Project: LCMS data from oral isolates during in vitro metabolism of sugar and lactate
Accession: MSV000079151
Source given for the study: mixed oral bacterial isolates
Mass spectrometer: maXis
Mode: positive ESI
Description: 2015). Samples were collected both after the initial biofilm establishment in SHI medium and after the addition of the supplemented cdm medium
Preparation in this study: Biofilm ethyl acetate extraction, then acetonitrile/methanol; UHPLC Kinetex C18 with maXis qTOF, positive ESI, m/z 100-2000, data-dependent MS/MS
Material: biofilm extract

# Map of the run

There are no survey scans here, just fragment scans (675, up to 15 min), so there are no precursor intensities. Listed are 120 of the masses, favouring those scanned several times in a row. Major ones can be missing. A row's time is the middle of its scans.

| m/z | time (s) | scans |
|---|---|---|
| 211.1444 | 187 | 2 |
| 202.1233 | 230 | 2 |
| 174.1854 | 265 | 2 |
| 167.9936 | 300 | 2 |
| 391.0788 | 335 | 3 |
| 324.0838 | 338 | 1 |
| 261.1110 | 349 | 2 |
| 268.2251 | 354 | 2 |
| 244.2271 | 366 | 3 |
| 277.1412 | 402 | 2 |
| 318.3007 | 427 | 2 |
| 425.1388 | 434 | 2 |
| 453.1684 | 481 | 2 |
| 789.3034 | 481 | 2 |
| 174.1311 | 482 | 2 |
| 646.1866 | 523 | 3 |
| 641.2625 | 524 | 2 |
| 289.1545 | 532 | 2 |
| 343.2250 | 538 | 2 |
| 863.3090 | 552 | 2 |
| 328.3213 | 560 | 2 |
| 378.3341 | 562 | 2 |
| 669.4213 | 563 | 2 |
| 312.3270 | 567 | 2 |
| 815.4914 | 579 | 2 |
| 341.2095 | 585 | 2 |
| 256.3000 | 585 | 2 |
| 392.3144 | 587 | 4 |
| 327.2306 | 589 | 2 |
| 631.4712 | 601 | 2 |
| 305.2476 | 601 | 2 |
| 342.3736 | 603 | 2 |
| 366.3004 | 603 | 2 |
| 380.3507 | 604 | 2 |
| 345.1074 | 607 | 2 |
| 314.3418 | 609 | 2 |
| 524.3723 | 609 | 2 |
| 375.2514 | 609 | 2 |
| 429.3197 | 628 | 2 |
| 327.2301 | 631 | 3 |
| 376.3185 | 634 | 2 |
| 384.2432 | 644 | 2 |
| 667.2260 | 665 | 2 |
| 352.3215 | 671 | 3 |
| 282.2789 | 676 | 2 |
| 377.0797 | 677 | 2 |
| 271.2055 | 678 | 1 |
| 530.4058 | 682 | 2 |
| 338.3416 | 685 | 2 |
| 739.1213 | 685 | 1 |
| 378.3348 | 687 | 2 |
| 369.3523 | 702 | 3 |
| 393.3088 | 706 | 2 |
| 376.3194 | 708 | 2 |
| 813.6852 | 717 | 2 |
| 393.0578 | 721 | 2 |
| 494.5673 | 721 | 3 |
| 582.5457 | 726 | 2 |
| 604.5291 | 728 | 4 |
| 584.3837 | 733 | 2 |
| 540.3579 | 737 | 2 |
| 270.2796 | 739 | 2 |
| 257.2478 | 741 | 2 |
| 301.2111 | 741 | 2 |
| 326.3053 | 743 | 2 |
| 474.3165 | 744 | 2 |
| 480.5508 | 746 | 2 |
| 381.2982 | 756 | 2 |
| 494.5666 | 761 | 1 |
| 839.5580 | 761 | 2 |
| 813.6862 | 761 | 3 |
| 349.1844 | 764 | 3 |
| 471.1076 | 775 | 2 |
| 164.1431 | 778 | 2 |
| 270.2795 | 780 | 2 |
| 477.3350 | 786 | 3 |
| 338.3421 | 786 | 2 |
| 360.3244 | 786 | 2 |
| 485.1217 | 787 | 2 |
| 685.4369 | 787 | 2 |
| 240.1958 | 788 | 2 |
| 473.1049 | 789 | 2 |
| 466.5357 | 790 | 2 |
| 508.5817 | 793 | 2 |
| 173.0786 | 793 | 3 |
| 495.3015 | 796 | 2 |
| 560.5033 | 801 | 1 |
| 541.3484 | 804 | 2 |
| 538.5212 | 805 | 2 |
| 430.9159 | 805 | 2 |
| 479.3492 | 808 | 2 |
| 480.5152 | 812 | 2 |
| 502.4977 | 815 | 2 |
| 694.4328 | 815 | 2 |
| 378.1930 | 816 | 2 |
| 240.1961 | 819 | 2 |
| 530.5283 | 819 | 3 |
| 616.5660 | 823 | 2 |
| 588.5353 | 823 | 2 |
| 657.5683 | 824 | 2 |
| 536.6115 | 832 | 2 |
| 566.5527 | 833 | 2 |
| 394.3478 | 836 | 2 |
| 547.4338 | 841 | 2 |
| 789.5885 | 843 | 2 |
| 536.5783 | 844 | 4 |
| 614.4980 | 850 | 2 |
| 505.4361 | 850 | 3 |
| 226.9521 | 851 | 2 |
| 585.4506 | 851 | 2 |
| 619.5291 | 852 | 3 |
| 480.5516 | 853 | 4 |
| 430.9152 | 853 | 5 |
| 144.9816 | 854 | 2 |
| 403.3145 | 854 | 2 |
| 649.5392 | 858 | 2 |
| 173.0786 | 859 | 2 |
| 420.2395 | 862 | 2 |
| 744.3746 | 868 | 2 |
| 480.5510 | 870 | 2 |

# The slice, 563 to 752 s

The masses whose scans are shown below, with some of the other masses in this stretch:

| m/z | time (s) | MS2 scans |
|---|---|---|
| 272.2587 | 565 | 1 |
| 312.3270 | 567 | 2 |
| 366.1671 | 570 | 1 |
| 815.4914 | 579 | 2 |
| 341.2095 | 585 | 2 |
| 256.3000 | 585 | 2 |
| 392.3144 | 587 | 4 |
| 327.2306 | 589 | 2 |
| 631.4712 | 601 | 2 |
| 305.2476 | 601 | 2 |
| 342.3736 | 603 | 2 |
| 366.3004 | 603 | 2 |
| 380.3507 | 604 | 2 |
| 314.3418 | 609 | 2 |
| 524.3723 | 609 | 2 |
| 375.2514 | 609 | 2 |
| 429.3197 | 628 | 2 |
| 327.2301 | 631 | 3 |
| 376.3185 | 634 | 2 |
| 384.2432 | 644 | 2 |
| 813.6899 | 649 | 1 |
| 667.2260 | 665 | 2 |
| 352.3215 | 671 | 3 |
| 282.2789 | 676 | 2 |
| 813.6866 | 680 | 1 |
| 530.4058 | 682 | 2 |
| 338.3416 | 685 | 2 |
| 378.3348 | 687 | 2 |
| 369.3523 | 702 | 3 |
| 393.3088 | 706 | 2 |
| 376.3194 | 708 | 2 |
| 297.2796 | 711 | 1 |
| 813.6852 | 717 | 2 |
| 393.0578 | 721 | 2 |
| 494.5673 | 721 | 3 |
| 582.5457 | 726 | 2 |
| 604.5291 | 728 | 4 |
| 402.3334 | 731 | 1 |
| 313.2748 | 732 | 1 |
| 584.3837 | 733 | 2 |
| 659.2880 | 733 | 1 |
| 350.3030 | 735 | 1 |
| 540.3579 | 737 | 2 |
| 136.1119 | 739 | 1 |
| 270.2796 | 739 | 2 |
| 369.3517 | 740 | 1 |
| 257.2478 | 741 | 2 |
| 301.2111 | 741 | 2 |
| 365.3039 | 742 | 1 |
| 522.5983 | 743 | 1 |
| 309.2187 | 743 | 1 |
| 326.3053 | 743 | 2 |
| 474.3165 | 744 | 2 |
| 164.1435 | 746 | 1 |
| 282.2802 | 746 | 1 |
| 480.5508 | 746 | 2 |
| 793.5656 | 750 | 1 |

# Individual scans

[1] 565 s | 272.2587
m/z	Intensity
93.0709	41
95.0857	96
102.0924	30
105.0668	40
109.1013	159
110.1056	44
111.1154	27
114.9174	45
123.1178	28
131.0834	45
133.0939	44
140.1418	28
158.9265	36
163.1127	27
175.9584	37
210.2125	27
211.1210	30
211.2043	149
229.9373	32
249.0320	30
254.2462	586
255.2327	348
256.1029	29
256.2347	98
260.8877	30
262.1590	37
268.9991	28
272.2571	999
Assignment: C16H34NO2+; most likely C16H33NO2 as [M+H]+. No structure assigned.
Structure candidates for C16H33NO2 [M+H]+, most likely first:
  Myristoyl Ethanolamide, CCCCCCCCCCCCCC(=O)NCCO 0.21
  something else 0.79
Annotated peaks:
  93.0709: C7H9+
  95.0857: C7H11+
  102.0924: C5H12NO+ loss of C11H22O
  109.1013: C8H13+
  111.1154: C8H15+ loss of C8H19NO2
  123.1178: C9H15+
  140.1418: C9H18N+ loss of C7H16O2
  211.2043: C14H27O+ loss of C2H7NO
  254.2462: C16H32NO+ loss of H2O
  255.2327: C16H31O2+ loss of NH3
  272.2571: C16H34NO2+ (precursor)

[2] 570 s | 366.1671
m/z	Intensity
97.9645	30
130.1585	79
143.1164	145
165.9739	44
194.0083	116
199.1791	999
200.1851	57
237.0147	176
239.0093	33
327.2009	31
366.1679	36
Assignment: C18H28N3OS2+; most likely C18H27N3OS2 as [M+H]+. No structure assigned.
Annotated peaks:
  130.1585: C8H20N+
  143.1164: C7H15N2O+
  194.0083: C9H8NS2+ loss of C9H20N2O
  199.1791: C11H23N2O+ loss of C7H5NS2
  237.0147: C10H9N2OS2+ loss of C8H19N
  366.1679: C18H28N3OS2+ (precursor)

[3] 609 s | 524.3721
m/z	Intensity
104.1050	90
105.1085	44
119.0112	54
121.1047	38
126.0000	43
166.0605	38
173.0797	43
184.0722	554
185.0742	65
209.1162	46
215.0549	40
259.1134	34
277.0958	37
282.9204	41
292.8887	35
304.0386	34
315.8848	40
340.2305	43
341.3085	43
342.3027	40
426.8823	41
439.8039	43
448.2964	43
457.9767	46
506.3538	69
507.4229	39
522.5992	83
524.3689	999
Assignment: The ion is C26H55NO7P+. Class: Glycerophospholipids.
Annotated peaks:
  104.1050: C5H14NO+
  166.0605: C5H13NO3P+
  173.0797: C8H13O4+
  184.0722: C5H15NO4P+
  209.1162: C12H17O3+
  342.3027: C20H40NO3+ loss of C6H15O4P
  506.3538: C26H53NO6P+ loss of H2O
  524.3689: C26H55NO7P+ (precursor)

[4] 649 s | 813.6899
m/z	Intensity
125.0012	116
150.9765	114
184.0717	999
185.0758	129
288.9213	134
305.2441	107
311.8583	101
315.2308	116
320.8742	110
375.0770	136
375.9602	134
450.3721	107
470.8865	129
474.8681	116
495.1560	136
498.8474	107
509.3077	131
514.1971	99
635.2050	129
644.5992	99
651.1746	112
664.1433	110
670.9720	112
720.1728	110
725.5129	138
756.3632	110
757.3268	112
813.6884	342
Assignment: [M+H]+ of SM 42:2;O2, C47H93N2O6P (rule-based lipid annotation). Only the total of carbons and double bonds is known.
Annotated peaks:
  125.0012: C2H6O4P+
  184.0717: C5H15NO4P+
  450.3721: C24H53NO4P+
  644.5992: C42H78NO3+
  813.6884: C47H94N2O6P+ (precursor)

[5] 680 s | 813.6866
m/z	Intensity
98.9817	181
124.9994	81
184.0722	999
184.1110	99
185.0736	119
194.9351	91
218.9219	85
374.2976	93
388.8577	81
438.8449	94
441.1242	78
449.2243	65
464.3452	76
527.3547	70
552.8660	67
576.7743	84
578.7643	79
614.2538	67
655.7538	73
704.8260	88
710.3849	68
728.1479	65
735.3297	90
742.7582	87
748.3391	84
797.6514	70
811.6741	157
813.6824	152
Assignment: sphingomyelin; SM 42:2;O2; C47H93N2O6P; [M+H]+.
Annotated peaks:
  184.0722: C5H15NO4P+
  464.3452: C24H51NO5P+
  797.6514: C46H90N2O6P+ loss of CH4
  813.6824: C47H94N2O6P+ (precursor)

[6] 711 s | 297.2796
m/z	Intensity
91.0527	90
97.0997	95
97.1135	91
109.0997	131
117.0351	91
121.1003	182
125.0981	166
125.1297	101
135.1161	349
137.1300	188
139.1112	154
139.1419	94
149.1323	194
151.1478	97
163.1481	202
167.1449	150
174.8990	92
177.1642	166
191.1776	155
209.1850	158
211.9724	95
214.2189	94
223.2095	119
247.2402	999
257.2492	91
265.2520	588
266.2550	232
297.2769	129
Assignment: The ion is C19H37O2+.
Annotated peaks:
  91.0527: C7H7+
  97.0997: C7H13+
  109.0997: C8H13+ loss of C11H24O2
  121.1003: C9H13+
  135.1161: C10H15+
  139.1112: C9H15O+ loss of C10H22O
  149.1323: C11H17+
  151.1478: C11H19+ loss of C8H18O2
  163.1481: C12H19+
  247.2402: C18H31+
  257.2492: C16H33O2+ loss of C3H4
  265.2520: C18H33O+ loss of CH4O
  297.2769: C19H37O2+ (precursor)

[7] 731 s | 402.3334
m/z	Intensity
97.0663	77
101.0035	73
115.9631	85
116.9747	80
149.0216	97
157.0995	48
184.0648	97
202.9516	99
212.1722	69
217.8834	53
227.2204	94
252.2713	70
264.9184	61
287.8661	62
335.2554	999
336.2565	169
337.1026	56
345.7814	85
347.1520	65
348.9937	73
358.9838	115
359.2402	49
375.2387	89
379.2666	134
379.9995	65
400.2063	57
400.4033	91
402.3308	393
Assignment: Tentative composition C26H44NO2+. This scan alone may not settle the call. Much of the strong signal is not assigned to this ion.

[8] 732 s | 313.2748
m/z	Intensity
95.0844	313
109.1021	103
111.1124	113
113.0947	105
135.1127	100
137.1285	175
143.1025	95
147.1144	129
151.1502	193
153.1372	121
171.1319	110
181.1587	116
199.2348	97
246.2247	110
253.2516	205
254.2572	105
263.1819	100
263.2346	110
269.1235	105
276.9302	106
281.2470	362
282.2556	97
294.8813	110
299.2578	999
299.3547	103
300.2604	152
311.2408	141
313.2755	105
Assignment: Tentative composition C19H37O3+.
Structure candidates for C19H36O3 [M+H]+, most likely first:
  methyl 8-(5-hexyloxolan-2-yl)octanoate, CCCCCCC1CCC(CCCCCCCC(=O)OC)O1 0.06
  something else 0.94
Annotated peaks:
  95.0844: C7H11+
  109.1021: C8H13+
  113.0947: C7H13O+
  181.1587: C12H21O+ loss of C7H16O2
  253.2516: C17H33O+ loss of C2H4O2
  263.2346: C18H31O+
  281.2470: C18H33O2+ loss of CH4O
  299.2578: C18H35O3+ loss of CH2
  313.2755: C19H37O3+ (precursor)

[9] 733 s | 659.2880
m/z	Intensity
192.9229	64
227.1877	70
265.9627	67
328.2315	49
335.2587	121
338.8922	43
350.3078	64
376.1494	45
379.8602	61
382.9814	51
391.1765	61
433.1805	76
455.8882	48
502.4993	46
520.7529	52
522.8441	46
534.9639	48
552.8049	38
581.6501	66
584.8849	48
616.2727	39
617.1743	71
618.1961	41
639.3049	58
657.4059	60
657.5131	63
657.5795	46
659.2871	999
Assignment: Tentative composition C33H50NaO8P2+. Another ion of the same compound would help confirm this.

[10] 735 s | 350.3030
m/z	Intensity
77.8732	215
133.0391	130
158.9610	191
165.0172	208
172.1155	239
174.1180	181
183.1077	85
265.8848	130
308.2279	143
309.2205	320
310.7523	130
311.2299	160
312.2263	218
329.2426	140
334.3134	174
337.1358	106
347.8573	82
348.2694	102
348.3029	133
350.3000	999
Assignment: Tentative composition C22H40NO2+. This scan alone may not settle the call.

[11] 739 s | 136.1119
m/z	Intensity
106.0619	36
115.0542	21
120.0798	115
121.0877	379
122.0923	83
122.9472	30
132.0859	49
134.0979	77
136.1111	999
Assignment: The ion is C9H14N+.
Annotated peaks:
  120.0798: C8H10N+ loss of CH4
  136.1111: C9H14N+ (precursor)

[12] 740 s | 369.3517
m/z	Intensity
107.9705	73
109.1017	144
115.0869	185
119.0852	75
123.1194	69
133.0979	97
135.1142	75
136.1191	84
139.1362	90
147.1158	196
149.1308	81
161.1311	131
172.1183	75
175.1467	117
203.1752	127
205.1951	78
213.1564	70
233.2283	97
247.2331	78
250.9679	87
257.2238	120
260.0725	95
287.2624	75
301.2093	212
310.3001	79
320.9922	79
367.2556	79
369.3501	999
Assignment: Tentative composition C27H45+. This scan alone may not settle the call.

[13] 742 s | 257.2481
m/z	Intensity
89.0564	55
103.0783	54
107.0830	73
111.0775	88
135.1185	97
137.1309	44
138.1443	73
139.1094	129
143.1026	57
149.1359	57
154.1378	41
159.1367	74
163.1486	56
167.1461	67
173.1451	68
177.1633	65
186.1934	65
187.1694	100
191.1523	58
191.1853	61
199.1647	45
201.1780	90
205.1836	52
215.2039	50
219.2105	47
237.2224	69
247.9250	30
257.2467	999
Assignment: Tentative composition C16H33O2+.

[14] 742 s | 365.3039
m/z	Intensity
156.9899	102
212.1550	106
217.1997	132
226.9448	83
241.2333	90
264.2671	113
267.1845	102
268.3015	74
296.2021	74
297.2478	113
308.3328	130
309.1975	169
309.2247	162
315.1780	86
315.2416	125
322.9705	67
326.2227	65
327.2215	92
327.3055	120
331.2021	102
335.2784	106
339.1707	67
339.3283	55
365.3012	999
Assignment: Tentative composition C21H42NaO3+. Another ion of the same compound would help confirm this.

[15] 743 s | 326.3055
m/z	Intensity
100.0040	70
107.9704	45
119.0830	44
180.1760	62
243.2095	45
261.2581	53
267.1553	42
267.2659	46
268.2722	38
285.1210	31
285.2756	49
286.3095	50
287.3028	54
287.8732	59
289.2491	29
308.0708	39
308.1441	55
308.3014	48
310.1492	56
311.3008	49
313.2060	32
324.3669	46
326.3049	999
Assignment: Tentative composition C20H40NO2+. This scan alone may not settle the call.

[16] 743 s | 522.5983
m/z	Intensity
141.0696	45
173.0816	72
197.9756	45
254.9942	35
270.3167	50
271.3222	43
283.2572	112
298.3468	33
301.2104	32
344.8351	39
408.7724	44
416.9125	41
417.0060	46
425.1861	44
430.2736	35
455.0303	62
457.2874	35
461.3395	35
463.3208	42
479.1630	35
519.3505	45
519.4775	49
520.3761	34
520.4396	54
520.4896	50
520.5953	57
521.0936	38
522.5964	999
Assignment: Tentative composition C36H76N+.

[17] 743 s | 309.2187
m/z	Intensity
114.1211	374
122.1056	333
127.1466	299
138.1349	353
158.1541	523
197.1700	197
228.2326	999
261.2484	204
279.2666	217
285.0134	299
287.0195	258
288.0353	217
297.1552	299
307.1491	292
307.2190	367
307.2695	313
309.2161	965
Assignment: Tentative composition C20H30NaO+. Another ion of the same compound would help confirm this. Much of the strong signal is not assigned to this ion.

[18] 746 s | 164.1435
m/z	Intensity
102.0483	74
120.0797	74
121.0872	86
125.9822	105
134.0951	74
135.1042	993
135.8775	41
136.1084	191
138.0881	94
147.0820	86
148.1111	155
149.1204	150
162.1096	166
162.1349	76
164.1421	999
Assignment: C11H18N+; most likely C11H17N as [M+H]+. No structure assigned. Class: Pyridines and derivatives.
Annotated peaks:
  120.0797: C8H10N+ loss of C3H8
  134.0951: C9H12N+ loss of C2H6
  148.1111: C10H14N+ loss of CH4

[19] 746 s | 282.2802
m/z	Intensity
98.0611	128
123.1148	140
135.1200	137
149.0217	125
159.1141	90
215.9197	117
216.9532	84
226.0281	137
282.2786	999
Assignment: Tentative composition C18H36NO+.

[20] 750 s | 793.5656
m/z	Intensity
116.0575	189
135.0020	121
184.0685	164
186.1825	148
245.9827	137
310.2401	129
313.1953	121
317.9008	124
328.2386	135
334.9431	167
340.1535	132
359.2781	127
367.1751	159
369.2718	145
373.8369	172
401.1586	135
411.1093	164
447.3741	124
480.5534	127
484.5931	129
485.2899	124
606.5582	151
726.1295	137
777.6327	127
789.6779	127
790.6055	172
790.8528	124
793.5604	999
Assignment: Tentative composition C44H83NaO8P+. Another ion of the same compound would help confirm this.

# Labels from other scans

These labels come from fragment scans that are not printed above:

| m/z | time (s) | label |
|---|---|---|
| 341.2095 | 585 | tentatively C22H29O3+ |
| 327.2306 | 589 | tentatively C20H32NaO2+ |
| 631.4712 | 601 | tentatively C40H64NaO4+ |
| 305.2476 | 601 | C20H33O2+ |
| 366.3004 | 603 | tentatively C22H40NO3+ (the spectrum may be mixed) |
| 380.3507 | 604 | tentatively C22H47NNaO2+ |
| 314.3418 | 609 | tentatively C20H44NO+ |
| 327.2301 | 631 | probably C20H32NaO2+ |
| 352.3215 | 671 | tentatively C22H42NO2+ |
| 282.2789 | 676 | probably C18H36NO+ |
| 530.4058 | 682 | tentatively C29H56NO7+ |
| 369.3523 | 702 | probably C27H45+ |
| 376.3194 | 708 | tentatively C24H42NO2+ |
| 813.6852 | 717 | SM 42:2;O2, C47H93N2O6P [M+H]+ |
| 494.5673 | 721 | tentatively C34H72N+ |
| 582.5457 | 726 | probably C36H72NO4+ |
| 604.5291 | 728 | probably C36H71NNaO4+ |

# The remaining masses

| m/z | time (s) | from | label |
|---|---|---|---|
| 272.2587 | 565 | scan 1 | probably C16H33NO2 [M+H]+ |
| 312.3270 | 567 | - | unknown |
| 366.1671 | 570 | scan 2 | probably C18H27N3OS2 [M+H]+ |
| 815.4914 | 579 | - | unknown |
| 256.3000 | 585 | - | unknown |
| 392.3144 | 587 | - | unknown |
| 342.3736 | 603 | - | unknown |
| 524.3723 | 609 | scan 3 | C26H55NO7P+ |
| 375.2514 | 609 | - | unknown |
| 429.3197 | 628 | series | probably an ethoxylated polymer, in a series with steps of C2H4O |
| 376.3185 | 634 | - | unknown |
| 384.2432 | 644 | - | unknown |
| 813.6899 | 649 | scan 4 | SM 42:2;O2, C47H93N2O6P [M+H]+ |
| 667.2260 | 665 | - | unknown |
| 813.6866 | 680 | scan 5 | SM 42:2;O2, C47H93N2O6P [M+H]+ |
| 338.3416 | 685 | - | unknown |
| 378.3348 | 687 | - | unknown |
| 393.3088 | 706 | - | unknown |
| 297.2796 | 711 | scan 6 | C19H37O2+ |
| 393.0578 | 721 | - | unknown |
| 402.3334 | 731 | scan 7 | tentatively C26H44NO2+ (the spectrum may be mixed) |
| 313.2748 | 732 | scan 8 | tentatively C19H37O3+ |
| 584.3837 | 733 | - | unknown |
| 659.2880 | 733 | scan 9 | tentatively C33H50NaO8P2+ |
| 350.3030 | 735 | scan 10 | tentatively C22H40NO2+ |
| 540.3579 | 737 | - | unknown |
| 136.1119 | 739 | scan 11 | C9H14N+ |
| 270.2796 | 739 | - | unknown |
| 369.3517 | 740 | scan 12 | tentatively C27H45+ |
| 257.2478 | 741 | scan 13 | tentatively C16H33O2+ |
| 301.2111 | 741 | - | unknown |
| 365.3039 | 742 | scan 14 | tentatively C21H42NaO3+ |
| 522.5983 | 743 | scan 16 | tentatively C36H76N+ |
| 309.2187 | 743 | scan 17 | tentatively C20H30NaO+ (the spectrum may be mixed) |
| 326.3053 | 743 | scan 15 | tentatively C20H40NO2+ |
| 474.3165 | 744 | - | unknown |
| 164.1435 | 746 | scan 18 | probably C11H17N [M+H]+ |
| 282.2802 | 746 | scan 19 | tentatively C18H36NO+ |
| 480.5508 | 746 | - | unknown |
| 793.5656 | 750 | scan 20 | tentatively C44H83NaO8P+ |